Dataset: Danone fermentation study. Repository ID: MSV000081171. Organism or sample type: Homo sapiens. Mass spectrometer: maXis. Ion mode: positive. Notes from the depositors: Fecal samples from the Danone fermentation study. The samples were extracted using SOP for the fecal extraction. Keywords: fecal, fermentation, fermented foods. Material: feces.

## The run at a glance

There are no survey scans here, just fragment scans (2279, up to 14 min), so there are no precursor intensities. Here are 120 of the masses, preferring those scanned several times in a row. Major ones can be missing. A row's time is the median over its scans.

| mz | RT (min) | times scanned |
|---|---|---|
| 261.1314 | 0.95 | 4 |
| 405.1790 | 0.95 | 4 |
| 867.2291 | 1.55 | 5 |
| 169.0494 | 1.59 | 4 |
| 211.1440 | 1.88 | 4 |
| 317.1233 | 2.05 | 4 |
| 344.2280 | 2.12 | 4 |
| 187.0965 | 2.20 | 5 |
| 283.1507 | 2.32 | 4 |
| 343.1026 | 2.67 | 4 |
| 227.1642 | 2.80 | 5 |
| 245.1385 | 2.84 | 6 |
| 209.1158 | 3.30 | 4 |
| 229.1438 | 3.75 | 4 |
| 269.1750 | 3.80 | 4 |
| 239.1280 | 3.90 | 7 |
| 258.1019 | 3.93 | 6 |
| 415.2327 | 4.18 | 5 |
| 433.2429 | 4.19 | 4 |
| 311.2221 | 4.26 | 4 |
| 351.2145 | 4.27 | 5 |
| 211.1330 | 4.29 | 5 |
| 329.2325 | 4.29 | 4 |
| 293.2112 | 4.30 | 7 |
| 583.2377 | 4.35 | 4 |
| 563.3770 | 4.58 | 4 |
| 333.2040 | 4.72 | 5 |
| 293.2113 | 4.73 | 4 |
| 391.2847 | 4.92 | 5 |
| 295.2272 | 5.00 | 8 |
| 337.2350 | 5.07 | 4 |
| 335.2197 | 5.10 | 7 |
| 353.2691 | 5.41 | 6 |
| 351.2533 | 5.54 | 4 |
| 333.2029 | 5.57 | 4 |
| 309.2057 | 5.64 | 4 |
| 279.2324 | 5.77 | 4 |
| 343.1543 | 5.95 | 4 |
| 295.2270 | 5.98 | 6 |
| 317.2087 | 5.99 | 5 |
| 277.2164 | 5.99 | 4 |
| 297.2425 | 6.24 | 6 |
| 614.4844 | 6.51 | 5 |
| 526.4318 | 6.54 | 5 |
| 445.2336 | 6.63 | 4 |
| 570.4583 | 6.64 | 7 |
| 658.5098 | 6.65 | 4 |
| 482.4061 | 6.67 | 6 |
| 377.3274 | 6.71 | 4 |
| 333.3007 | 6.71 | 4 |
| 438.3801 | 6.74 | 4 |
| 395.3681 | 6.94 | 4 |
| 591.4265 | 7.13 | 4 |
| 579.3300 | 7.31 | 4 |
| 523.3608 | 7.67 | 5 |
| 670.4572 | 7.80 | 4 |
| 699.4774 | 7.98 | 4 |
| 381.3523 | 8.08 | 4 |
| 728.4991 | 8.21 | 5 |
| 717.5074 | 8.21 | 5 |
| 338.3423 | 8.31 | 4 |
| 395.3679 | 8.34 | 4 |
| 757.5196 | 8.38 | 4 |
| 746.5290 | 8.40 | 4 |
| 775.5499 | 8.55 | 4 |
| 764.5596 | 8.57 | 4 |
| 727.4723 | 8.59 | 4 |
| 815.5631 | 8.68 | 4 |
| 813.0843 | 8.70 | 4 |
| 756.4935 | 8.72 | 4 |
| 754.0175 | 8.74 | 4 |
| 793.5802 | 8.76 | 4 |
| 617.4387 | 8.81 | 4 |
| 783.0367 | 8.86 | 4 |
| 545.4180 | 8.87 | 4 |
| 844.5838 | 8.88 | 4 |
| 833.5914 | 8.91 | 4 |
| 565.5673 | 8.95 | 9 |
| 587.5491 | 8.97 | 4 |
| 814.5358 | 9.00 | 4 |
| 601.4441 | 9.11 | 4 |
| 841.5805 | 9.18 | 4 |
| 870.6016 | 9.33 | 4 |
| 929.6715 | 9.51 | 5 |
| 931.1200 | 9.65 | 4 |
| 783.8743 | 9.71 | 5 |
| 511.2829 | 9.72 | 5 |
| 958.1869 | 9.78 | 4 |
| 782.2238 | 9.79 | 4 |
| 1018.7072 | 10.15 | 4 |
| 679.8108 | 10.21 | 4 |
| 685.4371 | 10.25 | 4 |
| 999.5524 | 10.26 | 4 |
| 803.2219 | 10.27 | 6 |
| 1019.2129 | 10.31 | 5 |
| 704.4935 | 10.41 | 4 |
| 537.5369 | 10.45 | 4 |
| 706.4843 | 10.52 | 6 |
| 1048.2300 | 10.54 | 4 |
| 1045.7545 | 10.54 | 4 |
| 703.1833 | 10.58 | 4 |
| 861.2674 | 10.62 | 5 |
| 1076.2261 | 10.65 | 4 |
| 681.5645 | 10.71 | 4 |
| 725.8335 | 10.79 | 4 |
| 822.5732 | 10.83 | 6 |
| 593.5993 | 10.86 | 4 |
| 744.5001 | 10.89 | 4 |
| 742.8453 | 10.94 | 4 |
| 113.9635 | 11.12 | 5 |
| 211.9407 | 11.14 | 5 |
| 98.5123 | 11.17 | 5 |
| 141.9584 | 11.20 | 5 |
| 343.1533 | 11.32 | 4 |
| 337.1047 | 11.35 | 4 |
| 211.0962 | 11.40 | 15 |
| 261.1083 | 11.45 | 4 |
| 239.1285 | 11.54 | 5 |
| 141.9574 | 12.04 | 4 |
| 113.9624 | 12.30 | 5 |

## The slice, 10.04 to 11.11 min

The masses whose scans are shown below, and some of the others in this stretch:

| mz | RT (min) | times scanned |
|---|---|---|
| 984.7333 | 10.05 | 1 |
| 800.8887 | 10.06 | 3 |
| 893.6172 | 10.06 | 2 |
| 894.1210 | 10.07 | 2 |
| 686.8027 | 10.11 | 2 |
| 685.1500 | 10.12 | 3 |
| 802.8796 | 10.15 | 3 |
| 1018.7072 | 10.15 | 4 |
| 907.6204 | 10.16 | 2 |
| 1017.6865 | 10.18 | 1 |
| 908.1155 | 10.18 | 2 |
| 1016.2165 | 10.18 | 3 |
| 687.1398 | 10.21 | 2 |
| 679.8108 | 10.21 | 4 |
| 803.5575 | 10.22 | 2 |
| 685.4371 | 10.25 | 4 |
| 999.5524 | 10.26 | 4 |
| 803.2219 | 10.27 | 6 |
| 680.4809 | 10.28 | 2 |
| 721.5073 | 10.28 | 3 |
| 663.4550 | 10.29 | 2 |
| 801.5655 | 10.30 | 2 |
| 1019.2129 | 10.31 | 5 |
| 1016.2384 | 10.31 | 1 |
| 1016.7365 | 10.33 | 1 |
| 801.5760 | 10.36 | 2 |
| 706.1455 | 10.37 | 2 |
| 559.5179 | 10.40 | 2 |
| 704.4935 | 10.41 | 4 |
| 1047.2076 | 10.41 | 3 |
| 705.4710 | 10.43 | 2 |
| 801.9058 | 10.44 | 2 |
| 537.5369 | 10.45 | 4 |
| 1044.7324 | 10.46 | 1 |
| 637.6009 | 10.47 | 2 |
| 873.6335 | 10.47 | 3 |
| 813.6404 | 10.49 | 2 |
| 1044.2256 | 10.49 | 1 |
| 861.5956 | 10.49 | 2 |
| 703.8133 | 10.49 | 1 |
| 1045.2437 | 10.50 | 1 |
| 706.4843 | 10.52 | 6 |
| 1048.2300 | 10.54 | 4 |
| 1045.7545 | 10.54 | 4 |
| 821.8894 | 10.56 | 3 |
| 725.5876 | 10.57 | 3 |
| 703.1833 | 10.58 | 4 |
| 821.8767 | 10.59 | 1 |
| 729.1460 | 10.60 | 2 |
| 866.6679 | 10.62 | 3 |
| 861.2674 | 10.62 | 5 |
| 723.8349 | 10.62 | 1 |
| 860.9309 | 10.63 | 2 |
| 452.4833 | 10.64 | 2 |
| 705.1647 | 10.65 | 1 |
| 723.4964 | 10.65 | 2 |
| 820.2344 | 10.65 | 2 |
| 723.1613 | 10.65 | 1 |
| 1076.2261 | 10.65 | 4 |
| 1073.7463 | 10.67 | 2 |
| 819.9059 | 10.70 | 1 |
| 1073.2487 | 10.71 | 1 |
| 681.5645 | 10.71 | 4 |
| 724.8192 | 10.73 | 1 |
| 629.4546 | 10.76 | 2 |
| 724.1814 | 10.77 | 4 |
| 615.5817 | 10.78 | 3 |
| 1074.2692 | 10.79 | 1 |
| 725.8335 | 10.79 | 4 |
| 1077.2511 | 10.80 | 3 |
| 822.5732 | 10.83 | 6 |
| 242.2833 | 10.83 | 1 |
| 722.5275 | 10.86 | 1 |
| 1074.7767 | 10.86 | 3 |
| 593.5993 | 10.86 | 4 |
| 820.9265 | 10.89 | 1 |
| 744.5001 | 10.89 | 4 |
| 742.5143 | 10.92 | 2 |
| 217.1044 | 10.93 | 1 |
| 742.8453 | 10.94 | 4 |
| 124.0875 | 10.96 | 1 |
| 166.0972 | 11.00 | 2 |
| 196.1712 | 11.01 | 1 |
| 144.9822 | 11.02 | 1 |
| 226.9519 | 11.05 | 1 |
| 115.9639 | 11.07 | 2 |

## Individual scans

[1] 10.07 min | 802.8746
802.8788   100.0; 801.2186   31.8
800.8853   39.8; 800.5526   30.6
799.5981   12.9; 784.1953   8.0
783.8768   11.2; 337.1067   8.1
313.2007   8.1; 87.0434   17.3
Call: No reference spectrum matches. No confident formula. Small ions: 87.0434 C4H7O2+.

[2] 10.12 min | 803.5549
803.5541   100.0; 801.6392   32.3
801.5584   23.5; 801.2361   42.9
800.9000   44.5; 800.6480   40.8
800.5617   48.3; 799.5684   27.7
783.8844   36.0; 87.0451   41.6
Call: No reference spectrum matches. No confident formula.

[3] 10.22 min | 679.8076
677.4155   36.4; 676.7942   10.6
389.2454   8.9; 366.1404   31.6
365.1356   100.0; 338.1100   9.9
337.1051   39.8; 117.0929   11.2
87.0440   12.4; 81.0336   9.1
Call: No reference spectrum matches. No confident formula. Small ions: 87.0440 C4H7O2+, 81.0336 C5H5O+.

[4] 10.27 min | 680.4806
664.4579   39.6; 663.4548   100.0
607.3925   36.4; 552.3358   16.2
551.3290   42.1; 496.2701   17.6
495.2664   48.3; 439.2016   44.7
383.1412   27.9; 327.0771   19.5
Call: Likely Tris(2,4-di-tert-butylphenyl)phosphate, CC(C)(C)c1ccc(OP(=O)(Oc2ccc(C(C)(C)C)cc2C(C)(C)C)Oc2ccc(C(C)(C)C)cc2C(C)(C)C)c(C(C)(C)C)c1 (C42H63O4P, [M+NH4]+). (p = 0.76).
Possible structures for C42H63O4P [M+NH4]+ (probability): Tris(2,4-di-tert-butylphenyl)phosphate, CC(C)(C)c1ccc(OP(=O)(Oc2ccc(C(C)(C)C)cc2C(C)(C)C)Oc2ccc(C(C)(C)C)cc2C(C)(C)C)c(C(C)(C)C)c1 (0.76); something else (0.24)
Fragment ions: 663.4548 C42H64O4P+; 607.3925 C38H56O4P+; 552.3358 C34H49O4P+•; 551.3290 C34H48O4P+; 495.2664 C30H40O4P+; 439.2016 C26H32O4P+; 383.1412 C22H24O4P+; 327.0771 C18H16O4P+

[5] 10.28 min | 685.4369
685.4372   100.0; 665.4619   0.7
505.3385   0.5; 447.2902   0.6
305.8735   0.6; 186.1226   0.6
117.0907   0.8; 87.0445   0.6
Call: Appears at about the same time as scan 4, and the two masses fit one molecule, C42H63O4P, as [M+NH4]+ there and [M+Na]+ here. So this ion is probably C42H63NaO4P+.

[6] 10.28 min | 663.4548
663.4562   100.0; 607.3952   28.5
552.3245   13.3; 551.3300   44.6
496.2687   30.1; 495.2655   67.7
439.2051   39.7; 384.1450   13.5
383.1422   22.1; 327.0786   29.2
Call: Comes out with scan 4, and together they fit one molecule, C42H63O4P, as [M+NH4]+ there and [M+H]+ here. C42H63O4P, seen as [M+H]+. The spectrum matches Tris(2,4-di-tert-butylphenyl)phosphate, CC(C)(C)c1ccc(OP(=O)(Oc2ccc(C(C)(C)C)cc2C(C)(C)C)Oc2ccc(C(C)(C)C)cc2C(C)(C)C)c(C(C)(C)C)c1 (MSI level 2).
Fragment ions: 663.4562 C42H64O4P+ (precursor); 551.3300 C34H48O4P+; 495.2655 C30H40O4P+; 439.2051 C26H32O4P+; 383.1422 C22H24O4P+; 327.0786 C18H16O4P+

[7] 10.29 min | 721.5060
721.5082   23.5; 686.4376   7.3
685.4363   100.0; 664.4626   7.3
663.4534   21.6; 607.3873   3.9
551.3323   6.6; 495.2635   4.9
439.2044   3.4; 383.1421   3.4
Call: Ion formula probably C44H70N2O4P+. This ion alone may not settle the call. Much of the strong signal is not assigned to this ion.

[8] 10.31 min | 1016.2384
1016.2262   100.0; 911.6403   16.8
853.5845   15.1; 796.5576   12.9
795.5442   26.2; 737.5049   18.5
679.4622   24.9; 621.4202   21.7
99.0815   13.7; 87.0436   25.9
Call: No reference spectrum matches. No confident formula. Small ions: 87.0436 C4H7O2+.

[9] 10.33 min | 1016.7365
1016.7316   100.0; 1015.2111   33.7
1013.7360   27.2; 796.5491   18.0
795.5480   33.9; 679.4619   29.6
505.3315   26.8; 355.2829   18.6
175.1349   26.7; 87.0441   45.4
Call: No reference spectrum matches. No confident formula. Small ions: 87.0441 C4H7O2+.

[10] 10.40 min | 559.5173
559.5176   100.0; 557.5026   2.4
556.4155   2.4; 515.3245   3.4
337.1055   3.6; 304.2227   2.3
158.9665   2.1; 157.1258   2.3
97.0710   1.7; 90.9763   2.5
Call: The ion is C34H68N2NaO2+. This ion alone may not settle the call.

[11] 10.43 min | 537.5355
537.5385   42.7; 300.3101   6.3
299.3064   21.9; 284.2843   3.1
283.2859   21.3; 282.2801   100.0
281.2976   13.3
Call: Tentatively N-[2-(hexadecanoylamino)ethyl]hexadecanamide, CCCCCCCCCCCCCCCC(=O)NCCNC(=O)CCCCCCCCCCCCCCC or a related isomer (C34H68N2O2, [M+H]+). A better scan would help confirm this. (p = 0.70).
Fragment ions: 537.5385 C34H69N2O2+ (precursor); 299.3064 C18H39N2O+; 282.2801 C18H36NO+

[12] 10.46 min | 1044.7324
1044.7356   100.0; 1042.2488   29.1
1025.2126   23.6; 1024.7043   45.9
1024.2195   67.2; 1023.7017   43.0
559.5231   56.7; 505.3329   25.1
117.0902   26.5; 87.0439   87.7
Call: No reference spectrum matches. No confident formula. Small ions: 87.0439 C4H7O2+.

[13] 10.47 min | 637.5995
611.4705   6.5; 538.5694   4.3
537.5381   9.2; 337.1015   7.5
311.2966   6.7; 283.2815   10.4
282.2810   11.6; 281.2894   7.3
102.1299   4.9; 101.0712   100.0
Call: Likely inorganic or metal-containing ion. A better scan would help confirm this. (p = 0.78)

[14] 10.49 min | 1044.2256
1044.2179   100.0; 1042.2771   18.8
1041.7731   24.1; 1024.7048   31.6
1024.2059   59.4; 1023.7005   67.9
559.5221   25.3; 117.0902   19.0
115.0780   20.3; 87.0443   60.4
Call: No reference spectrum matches. No confident formula. Small ions: 87.0443 C4H7O2+.

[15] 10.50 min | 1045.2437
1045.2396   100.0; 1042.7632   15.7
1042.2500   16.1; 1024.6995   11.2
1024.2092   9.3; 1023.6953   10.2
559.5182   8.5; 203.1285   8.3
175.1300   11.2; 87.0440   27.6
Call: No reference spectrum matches. No confident formula. Small ions: 87.0440 C4H7O2+.

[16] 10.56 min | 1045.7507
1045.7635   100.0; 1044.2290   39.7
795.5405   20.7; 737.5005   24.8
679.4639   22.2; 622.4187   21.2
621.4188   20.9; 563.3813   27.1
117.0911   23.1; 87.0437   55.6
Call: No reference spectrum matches. No confident formula. Small ions: 117.0911 C6H13O2+, 87.0437 C4H7O2+.

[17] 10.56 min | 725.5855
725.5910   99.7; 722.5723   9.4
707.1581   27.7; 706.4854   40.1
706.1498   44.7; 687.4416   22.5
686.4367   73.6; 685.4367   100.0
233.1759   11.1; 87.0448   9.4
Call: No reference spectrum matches. No confident formula. Small ions: 87.0448 C4H7O2+.

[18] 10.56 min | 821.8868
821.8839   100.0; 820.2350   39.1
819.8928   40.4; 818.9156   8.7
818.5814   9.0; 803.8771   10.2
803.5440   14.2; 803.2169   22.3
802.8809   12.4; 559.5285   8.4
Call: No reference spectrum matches. No confident formula. Precursor loses H2O to 803.8771.

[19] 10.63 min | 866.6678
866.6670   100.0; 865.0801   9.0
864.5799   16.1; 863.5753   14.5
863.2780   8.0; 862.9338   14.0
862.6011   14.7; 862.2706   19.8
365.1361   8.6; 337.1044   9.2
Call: Ion formula probably C48H93NNaO10+. This ion alone may not settle the call.

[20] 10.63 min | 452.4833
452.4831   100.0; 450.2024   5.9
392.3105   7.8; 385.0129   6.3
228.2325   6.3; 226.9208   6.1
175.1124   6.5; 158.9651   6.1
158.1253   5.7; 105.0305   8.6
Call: Ion formula probably C30H62NO+. A better scan would help confirm this.

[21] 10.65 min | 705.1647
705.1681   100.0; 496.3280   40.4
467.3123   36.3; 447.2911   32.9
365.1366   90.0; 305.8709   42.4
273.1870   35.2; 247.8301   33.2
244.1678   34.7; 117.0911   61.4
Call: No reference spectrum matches. No confident formula. Small ions: 117.0911 C6H13O2+.

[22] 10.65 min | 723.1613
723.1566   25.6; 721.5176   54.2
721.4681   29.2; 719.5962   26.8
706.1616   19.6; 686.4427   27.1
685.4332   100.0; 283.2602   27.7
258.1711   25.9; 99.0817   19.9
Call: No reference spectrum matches. No confident formula.

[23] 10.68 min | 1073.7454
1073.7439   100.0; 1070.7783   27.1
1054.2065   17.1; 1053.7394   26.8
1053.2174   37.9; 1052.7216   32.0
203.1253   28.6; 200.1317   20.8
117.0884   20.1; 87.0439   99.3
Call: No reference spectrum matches. No confident formula. Precursor loses HF to 1053.7394. Small ions: 87.0439 C4H7O2+.

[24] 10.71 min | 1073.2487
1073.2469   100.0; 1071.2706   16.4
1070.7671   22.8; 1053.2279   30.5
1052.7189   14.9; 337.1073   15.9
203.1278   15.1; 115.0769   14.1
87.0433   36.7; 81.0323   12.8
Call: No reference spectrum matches. No confident formula. Small ions: 87.0433 C4H7O2+.

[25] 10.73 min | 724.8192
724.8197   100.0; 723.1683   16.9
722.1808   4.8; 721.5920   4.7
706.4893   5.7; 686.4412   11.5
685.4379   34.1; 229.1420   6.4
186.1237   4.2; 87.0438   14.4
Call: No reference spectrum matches. No confident formula. Small ions: 87.0438 C4H7O2+.

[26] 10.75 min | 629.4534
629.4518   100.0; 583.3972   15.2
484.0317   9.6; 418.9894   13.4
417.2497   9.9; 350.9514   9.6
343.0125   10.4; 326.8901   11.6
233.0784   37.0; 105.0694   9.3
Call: Ion formula probably C37H61N2O6+. A better scan would help confirm this.

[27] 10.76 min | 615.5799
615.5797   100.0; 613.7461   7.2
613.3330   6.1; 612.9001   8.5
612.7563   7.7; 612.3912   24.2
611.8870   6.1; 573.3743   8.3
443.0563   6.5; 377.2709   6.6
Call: Ion formula probably C38H76N2NaO2+. This ion alone may not settle the call.

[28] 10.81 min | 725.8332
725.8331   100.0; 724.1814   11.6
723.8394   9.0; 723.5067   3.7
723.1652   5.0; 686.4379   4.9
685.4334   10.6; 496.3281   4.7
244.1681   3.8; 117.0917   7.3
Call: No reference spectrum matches. No confident formula. Small ions: 117.0917 C6H13O2+.

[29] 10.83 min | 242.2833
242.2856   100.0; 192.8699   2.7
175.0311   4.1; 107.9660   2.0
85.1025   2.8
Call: Ion formula probably C16H36N+.

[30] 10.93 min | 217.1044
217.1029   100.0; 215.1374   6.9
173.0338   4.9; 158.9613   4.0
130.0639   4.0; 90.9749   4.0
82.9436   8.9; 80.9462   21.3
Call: Likely inorganic or metal-containing ion. (p = 0.80)

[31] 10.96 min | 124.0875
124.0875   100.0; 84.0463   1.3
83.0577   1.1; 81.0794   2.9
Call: Ion formula probably C6H10N3+. A better scan would help confirm this.

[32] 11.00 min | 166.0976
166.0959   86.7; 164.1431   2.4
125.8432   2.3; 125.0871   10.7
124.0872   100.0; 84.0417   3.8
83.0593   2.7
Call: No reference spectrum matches. Tentative formulas, best first: C8H12N3O+, score 0.17. Precursor loses C2H2O to 124.0872.

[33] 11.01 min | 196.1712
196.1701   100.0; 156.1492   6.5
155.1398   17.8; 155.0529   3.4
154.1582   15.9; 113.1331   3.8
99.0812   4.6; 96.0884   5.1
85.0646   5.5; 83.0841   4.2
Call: Ion formula probably C12H22NO+.

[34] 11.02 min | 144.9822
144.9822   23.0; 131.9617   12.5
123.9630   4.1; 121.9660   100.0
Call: Likely inorganic or metal-containing ion. (p = 0.80)

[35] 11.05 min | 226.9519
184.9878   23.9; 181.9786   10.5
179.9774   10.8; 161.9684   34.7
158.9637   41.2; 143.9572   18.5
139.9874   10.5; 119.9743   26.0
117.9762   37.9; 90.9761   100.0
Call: Likely salt cluster ion. (p = 0.80)

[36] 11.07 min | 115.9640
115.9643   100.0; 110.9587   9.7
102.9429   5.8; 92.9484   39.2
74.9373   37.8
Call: Likely inorganic or metal-containing ion. (p = 0.80)

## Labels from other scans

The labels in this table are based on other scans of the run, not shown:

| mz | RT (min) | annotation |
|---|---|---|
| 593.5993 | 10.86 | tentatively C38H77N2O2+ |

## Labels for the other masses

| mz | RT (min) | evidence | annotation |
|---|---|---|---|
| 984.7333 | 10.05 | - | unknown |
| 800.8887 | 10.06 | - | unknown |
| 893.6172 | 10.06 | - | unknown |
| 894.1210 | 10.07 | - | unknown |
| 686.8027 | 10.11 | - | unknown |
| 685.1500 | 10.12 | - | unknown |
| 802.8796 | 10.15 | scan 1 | unknown |
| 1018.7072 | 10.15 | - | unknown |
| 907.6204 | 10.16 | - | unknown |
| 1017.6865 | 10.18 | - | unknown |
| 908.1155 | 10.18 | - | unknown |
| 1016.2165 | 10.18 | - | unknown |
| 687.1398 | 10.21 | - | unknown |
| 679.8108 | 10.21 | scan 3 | unknown |
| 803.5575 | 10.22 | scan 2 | unknown |
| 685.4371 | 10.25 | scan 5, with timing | probably [M+Na]+ of the molecule that gives 663.4550 (putatively Tris(2,4-di-tert-butylphenyl)phosphate), usually a lab contaminant |
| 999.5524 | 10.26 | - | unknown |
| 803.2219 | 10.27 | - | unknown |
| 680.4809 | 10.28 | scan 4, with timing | probably [M+NH4]+ of the molecule that gives 663.4550 (putatively Tris(2,4-di-tert-butylphenyl)phosphate), usually a lab contaminant |
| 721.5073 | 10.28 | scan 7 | tentatively C44H70N2O4P+ (the spectrum may be mixed) |
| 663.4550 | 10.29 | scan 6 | putatively Tris(2,4-di-tert-butylphenyl)phosphate, C42H63O4P [M+H]+, usually a lab contaminant |
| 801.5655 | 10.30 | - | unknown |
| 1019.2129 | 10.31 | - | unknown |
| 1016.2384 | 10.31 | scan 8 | unknown |
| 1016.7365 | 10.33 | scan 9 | unknown |
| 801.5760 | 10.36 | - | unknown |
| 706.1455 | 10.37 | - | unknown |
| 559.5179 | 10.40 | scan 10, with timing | probably [M+Na]+ of the molecule that gives 537.5369 (tentatively N-[2-(hexadecanoylamino)ethyl]hexadecanamide or an isomer), usually a lab contaminant |
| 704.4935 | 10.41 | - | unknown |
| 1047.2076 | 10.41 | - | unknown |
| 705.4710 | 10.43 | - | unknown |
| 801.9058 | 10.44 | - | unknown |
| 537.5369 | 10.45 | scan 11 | tentatively N-[2-(hexadecanoylamino)ethyl]hexadecanamide or an isomer, C34H68N2O2 [M+H]+, usually a lab contaminant |
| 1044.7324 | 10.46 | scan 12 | unknown |
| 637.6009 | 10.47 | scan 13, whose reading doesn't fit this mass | unknown |
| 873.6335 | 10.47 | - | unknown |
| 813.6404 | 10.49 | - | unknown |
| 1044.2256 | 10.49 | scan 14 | unknown |
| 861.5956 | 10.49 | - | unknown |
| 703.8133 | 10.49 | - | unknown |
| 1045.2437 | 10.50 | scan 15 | unknown |
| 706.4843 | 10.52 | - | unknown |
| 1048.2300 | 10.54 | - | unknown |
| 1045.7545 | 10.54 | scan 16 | unknown |
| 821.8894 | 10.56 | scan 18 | unknown |
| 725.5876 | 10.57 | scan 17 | unknown |
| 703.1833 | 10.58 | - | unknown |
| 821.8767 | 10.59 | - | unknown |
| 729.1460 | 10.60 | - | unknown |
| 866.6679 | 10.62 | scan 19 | tentatively C48H93NNaO10+ |
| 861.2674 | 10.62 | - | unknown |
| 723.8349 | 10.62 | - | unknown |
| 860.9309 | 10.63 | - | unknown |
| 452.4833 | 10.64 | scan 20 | tentatively C30H62NO+ |
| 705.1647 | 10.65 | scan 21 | unknown |
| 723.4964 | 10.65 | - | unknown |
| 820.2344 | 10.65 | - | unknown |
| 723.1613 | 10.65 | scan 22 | unknown |
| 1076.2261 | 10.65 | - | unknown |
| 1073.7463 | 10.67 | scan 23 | unknown |
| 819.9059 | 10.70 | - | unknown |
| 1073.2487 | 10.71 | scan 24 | unknown |
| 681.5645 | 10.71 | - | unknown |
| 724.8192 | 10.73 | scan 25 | unknown |
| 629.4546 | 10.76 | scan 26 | tentatively C37H61N2O6+ |
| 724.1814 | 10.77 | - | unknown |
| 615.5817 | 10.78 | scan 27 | tentatively C38H76N2NaO2+ |
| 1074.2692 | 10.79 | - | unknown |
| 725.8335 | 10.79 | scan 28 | unknown |
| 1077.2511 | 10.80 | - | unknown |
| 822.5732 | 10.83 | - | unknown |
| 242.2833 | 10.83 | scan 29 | tentatively C16H36N+ |
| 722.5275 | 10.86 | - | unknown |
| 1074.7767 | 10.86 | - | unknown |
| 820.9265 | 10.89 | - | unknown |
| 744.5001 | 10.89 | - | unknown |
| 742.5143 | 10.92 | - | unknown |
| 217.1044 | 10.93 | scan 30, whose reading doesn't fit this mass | unknown |
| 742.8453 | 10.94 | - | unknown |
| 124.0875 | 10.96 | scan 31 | tentatively C6H10N3+ |
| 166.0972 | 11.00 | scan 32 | unknown |
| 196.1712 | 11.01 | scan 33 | tentatively C12H22NO+ |
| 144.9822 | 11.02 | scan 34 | probably an inorganic or metal-containing ion |
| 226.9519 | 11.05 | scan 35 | probably a salt cluster ion |
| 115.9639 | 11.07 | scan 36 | probably an inorganic or metal-containing ion |

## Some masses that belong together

- At 10.29 min, 3 masses probably come from one molecule, putatively Tris(2,4-di-tert-butylphenyl)phosphate (C42H63O4P), usually a lab contaminant: 663.4550 [M+H]+, 685.4371 [M+Na]+ and 680.4809 [M+NH4]+.
- At 10.45 min, 2 masses probably come from one molecule, tentatively N-[2-(hexadecanoylamino)ethyl]hexadecanamide or an isomer (C34H68N2O2), usually a lab contaminant: 537.5369 [M+H]+ and 559.5179 [M+Na]+.